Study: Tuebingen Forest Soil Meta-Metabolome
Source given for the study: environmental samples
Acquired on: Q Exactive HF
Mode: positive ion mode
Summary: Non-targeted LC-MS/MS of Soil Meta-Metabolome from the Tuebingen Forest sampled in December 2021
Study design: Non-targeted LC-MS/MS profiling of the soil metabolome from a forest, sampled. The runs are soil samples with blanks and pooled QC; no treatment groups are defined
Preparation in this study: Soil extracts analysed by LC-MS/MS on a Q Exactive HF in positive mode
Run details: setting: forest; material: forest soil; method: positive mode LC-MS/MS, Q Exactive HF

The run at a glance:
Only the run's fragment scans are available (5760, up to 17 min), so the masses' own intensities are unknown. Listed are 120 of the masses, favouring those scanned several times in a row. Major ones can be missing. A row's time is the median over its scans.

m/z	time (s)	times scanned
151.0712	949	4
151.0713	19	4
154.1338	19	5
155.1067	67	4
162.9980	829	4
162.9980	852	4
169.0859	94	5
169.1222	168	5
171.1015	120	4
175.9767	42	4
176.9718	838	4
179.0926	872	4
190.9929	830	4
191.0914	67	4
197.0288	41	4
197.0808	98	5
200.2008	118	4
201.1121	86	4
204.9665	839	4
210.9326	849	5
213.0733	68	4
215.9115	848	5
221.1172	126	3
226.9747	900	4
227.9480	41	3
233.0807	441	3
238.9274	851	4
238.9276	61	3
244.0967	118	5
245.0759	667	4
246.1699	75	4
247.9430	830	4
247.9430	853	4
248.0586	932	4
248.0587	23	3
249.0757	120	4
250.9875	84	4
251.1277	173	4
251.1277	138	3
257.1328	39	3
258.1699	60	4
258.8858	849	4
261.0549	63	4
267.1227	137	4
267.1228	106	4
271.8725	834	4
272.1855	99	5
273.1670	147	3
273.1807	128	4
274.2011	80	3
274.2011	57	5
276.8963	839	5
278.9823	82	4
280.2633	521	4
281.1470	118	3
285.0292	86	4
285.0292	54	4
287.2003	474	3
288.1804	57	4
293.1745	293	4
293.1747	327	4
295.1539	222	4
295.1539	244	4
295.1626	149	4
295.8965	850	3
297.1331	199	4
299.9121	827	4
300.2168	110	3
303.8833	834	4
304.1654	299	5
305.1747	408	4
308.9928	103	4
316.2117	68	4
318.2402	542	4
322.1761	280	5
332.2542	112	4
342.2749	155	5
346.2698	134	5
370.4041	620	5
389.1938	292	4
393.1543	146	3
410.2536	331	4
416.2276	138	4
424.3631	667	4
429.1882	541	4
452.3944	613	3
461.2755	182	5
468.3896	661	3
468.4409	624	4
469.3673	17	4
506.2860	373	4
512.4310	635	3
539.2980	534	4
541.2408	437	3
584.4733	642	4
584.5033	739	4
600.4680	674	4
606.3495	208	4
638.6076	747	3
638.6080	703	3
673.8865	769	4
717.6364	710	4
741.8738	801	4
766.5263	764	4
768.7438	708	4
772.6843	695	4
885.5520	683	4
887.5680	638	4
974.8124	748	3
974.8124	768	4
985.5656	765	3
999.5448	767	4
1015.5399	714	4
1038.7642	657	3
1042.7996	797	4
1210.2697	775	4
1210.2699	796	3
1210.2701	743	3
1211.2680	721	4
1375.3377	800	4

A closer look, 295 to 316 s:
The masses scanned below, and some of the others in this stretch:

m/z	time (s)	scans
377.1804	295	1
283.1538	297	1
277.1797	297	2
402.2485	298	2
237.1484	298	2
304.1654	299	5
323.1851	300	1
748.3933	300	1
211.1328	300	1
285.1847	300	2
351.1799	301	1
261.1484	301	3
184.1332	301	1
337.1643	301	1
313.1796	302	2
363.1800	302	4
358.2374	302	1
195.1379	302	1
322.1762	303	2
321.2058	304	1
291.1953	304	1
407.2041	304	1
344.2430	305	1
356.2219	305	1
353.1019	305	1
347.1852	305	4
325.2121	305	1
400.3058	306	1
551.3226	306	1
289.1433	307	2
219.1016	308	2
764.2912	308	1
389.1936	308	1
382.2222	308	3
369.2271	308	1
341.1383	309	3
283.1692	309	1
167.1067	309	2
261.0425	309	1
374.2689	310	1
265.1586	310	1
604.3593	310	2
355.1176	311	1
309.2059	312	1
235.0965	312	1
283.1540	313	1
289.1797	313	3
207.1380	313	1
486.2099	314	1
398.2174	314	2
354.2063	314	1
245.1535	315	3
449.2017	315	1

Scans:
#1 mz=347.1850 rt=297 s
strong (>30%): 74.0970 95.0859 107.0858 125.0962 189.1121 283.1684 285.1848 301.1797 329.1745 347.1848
The ion is C20H27O5+. Confidence 1.00.

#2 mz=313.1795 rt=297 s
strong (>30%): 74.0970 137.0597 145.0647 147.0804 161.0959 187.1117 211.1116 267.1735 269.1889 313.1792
Fragments: 211.1116 C15H15O+, 187.1117 C13H15O+, 161.0959 C11H13O+, 145.0647 C10H9O+, 137.0597 C8H9O2+. The ion is C20H25O3+. Confidence 1.00.

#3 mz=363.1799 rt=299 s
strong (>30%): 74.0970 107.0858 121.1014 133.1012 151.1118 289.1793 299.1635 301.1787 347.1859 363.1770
Assigned product ions: 151.1118 C10H15O+, 107.0858 C8H11+. The ion is C20H27O6+. Confidence 1.00.

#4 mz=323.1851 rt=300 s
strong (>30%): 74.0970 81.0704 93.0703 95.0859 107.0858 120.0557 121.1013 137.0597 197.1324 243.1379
Fragments: 243.1379 C16H19O2+, 137.0597 C8H9O2+, 107.0858 C8H11+, 95.0859 C7H11+. Likely formula C18H26O5 ([M+H]+, ion C18H27O5+). Confidence 0.82.

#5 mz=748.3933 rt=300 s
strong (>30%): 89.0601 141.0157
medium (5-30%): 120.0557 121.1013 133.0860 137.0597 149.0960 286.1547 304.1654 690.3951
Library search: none. No formula scored well. Small ions: 120.0557 C6H6N3+, 89.0601 C4H9O2+. Possible markers: 89.0601 (polyethylene glycol unit).

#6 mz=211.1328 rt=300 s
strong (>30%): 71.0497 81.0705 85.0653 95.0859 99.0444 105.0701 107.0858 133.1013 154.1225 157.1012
The ion is C12H19O3+. Confidence 1.00.

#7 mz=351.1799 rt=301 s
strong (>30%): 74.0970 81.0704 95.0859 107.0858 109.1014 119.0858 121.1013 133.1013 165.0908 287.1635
Fragment formulas: 165.0908 C10H13O2+, 119.0858 C9H11+, 109.1014 C8H13+, 107.0858 C8H11+, 95.0859 C7H11+, 81.0704 C6H9+. Likely formula C19H26O6 ([M+H]+, ion C19H27O6+). Confidence 0.80.

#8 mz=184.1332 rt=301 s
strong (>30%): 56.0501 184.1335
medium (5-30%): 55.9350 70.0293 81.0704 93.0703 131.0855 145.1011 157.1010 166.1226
Assigned product ions: 166.1226 C10H16NO+, 93.0703 C7H9+, 81.0704 C6H9+, 70.0293 C3H4NO+, 56.0501 C3H6N+. The ion is C10H18NO2+. Confidence 1.00.

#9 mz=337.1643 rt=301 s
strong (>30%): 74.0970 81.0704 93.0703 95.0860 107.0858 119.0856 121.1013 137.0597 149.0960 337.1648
Likely formula C18H24O6 ([M+H]+, ion C18H25O6+). Confidence 0.87.

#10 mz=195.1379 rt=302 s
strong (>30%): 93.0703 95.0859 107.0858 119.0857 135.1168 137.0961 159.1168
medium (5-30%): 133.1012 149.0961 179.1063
The ion is C12H19O2+. Confidence 1.00.

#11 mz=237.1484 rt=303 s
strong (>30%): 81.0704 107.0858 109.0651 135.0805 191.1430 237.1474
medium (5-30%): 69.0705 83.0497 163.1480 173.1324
Likely formula C14H20O3 ([M+H]+, ion C14H21O3+). Confidence 0.77.

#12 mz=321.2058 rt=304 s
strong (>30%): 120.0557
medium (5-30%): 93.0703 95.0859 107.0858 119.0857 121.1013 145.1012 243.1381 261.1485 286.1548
Likely formula C19H28O4 ([M+H]+, ion C19H29O4+). Confidence 0.83.
Ranked candidates for C19H28O4 [M+H]+: 3-HYDROXY-4-(SUCCIN-2-YL)-CARYOLANE delta-LACTONE, CC12CCC3C(CC3(C)C)C3(C1)OC(=O)CC(C(=O)O)C3CC2, p=4%; CC1CCC2C(C)(CC(=O)C2(O)C(C)C)CC2=C1C(O)CC2=O, p=4%; CC1(C(=O)O)CCCC2(C)C3CCC4(O)CC3(CCC12)CC4=O, p=4%; not listed, p=88%

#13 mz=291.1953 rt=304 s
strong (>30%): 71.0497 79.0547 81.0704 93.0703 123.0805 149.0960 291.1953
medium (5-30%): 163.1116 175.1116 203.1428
The ion is C18H27O3+. Confidence 1.00.

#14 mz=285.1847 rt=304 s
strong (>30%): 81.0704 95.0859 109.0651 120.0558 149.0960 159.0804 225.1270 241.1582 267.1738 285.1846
The ion is C19H25O2+. Confidence 1.00.

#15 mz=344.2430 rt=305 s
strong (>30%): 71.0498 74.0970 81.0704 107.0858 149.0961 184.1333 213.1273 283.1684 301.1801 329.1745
Ion formula probably C18H34NO5+. Confidence 0.72.

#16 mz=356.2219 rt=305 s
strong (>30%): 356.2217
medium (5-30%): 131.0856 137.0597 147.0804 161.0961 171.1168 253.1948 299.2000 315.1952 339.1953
Fragment formulas: 339.1953 C22H27O3+, 315.1952 C20H27O3+. Ion formula probably C22H30NO3+. Confidence 0.79.

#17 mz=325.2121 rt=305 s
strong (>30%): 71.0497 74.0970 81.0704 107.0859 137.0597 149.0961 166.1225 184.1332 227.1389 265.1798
Ion formula probably C17H29N2O4+. This ion alone may not settle the call. Confidence 0.90.

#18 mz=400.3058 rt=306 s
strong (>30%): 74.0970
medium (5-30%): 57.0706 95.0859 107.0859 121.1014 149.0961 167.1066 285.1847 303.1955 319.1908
Fragments: 107.0859 C8H11+, 74.0970 C4H12N+. Ion formula probably C22H42NO5+. Confidence 0.85.

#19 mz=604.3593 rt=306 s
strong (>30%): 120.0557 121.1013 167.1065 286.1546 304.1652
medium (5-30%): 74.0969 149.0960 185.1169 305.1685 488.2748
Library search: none. No formula scored well. Small ions: 120.0557 C6H6N3+, 74.0969 C4H12N+.

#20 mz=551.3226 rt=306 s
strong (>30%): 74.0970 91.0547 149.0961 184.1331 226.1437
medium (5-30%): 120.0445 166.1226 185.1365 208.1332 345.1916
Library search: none. No formula scored well. Small ions: 166.1226 C10H16NO+, 91.0547 C7H7+, 74.0970 C4H12N+. Possible markers: 91.0547 (benzyl or tropylium).

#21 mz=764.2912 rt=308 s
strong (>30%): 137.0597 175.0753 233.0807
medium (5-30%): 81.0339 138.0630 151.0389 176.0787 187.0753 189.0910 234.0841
[M+NH4]+ of C40H42O14; a weak lead is Bis-5,5-nortrachelogenin, COc1cc(CC2(O)C(=O)OCC2Cc2cc(OC)c(O)c(-c3cc(CC4COC(=O)C4(O)Cc4ccc(O)c(OC)c4)cc(OC)c3O)c2)ccc1O or something close to it. Confidence 0.52.

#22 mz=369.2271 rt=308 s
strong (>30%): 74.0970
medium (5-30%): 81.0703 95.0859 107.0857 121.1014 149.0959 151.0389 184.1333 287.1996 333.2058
The ion is C20H33O6+. This ion alone may not settle the call. Confidence 0.95.

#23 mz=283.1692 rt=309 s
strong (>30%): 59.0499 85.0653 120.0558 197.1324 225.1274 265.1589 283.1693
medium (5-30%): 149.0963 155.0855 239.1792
Peaks explained: 225.1274 C16H17O+, 85.0653 C5H9O+, 59.0499 C3H7O+. The ion is C19H23O2+. Confidence 1.00.

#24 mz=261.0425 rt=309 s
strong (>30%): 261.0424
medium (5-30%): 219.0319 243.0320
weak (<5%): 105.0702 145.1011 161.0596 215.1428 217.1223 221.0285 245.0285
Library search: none. No formula scored well. Mass differences fit H2O to 243.0320, C2H2O to 219.0319. Small ions: 105.0702 C8H9+.

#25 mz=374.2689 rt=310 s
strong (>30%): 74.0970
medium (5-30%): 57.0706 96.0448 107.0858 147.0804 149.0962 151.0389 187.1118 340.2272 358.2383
Fragment formulas: 358.2383 C22H32NO3+, 340.2272 C22H30NO2+, 107.0858 C8H11+, 96.0448 C5H6NO+, 74.0970 C4H12N+, 57.0706 C4H9+. Likely formula C23H35NO3 ([M+H]+, ion C23H36NO3+). Confidence 0.71.
Ranked candidates for C23H35NO3 [M+H]+: CC(C)CNC(=O)C1CCC2C3CCC4OC(=O)C=CC4(C)C3CCC12C, p=8%; CC(C)(C)NC(=O)C1CCC2C3CCC4OC(=O)C=CC4(C)C3CCC12C, p=4%; not listed, p=88%

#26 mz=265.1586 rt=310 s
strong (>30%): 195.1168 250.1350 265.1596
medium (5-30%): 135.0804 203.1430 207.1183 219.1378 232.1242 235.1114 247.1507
The ion is C19H21O+. Confidence 1.00.

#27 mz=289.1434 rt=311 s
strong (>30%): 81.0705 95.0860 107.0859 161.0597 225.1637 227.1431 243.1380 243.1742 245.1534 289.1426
Assigned product ions: 245.1534 C16H21O2+, 161.0597 C10H9O2+, 107.0859 C8H11+, 95.0860 C7H11+. The ion is C17H21O4+. Confidence 0.99.

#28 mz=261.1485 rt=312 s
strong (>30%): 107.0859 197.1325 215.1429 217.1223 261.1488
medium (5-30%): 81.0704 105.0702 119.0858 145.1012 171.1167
Fragments: 215.1429 C15H19O+, 197.1325 C15H17+, 119.0858 C9H11+, 107.0859 C8H11+, 105.0702 C8H9+, 81.0704 C6H9+. Level 3: related to the [M+H-2H2O]+ ion of Dihydroartemisinin, CC1CCC2C(C)C(O)OC3OC4(C)CCC1C32OO4, with +C (+12.0000 Da). Ion formula C16H21O3+. Treat the relationship as a lead only.

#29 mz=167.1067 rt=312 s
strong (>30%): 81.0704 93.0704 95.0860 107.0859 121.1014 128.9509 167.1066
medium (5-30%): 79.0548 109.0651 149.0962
The ion is C10H15O2+. Confidence 1.00.

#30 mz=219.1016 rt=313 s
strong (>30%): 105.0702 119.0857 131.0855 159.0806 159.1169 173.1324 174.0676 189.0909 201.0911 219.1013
The ion is C13H15O3+. Confidence 1.00.

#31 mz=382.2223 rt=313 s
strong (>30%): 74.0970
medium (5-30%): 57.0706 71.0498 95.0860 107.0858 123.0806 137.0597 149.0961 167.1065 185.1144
Fragments: 167.1065 C10H15O2+, 137.0597 C8H9O2+, 107.0858 C8H11+, 95.0860 C7H11+, 71.0498 C4H7O+, 57.0706 C4H9+. The ion is C20H32NO6+. Confidence 0.97.

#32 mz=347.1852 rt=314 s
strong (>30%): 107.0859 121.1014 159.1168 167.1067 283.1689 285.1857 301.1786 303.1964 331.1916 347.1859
The ion is C20H27O5+. Confidence 1.00.

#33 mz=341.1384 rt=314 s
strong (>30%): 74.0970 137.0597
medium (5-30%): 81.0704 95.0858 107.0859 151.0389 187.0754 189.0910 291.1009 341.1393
Peaks explained: 189.0910 C12H13O2+, 187.0754 C12H11O2+, 151.0389 C8H7O3+, 137.0597 C8H9O2+. The ion is C20H21O5+. Confidence 1.00.
Ranked candidates: pinoresinol, COc1cc(C2OCC3C(c4ccc(O)c(OC)c4)OCC23)ccc1O as [M+H-H2O]+, p=23%; COc1cc(C2OCC3C(c4ccc5c(c4)CO5)OCC23)ccc1O as [M+H]+, p=3%; not listed, p=74%

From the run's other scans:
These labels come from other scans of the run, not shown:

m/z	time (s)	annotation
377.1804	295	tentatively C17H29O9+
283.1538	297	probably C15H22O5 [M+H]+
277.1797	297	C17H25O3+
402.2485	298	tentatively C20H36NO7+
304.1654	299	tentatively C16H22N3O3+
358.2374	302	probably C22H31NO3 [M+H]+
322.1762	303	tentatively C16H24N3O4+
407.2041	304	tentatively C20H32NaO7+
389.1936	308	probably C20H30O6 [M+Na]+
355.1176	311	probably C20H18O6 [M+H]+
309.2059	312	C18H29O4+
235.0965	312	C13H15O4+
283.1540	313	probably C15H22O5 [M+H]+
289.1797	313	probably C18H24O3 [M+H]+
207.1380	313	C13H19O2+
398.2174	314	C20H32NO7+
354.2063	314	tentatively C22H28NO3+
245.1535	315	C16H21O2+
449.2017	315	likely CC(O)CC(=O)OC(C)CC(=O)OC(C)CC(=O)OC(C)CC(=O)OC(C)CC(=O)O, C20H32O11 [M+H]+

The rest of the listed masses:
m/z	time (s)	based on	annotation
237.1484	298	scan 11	probably C14H20O3 [M+H]+
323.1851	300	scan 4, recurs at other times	probably C18H26O5 [M+H]+ (perhaps background, or a peak's tail)
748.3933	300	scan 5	unknown
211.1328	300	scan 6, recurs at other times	C12H19O3+ (perhaps background, or a peak's tail)
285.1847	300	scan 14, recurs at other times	C19H25O2+ (perhaps background, or a peak's tail)
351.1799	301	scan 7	probably C19H26O6 [M+H]+
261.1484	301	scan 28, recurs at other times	C16H21O3+ (perhaps background, or a peak's tail)
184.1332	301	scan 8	C10H18NO2+
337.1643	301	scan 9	probably C18H24O6 [M+H]+
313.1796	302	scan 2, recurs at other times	C20H25O3+ (perhaps background, or a peak's tail)
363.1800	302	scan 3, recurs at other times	C20H27O6+ (perhaps background, or a peak's tail)
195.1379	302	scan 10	C12H19O2+
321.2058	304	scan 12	probably C19H28O4 [M+H]+
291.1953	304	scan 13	C18H27O3+
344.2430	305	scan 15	tentatively C18H34NO5+
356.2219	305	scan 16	tentatively C22H30NO3+
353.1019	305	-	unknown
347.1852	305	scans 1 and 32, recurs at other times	C20H27O5+ (perhaps background, or a peak's tail)
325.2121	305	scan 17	tentatively C17H29N2O4+
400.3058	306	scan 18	tentatively C22H42NO5+
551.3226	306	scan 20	unknown
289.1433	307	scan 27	C17H21O4+
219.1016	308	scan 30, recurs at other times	C13H15O3+ (perhaps background, or a peak's tail)
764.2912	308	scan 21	tentatively Bis-5,5-nortrachelogenin or an isomer, C40H42O14 [M+NH4]+
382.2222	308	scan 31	C20H32NO6+
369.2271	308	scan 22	probably C20H33O6+
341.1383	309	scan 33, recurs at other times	C20H21O5+ (perhaps background, or a peak's tail)
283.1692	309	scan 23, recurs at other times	C19H23O2+ (perhaps background, or a peak's tail)
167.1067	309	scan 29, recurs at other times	C10H15O2+ (perhaps background, or a peak's tail)
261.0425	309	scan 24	unknown
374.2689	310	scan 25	probably C23H35NO3 [M+H]+
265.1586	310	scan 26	C19H21O+
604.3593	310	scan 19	unknown
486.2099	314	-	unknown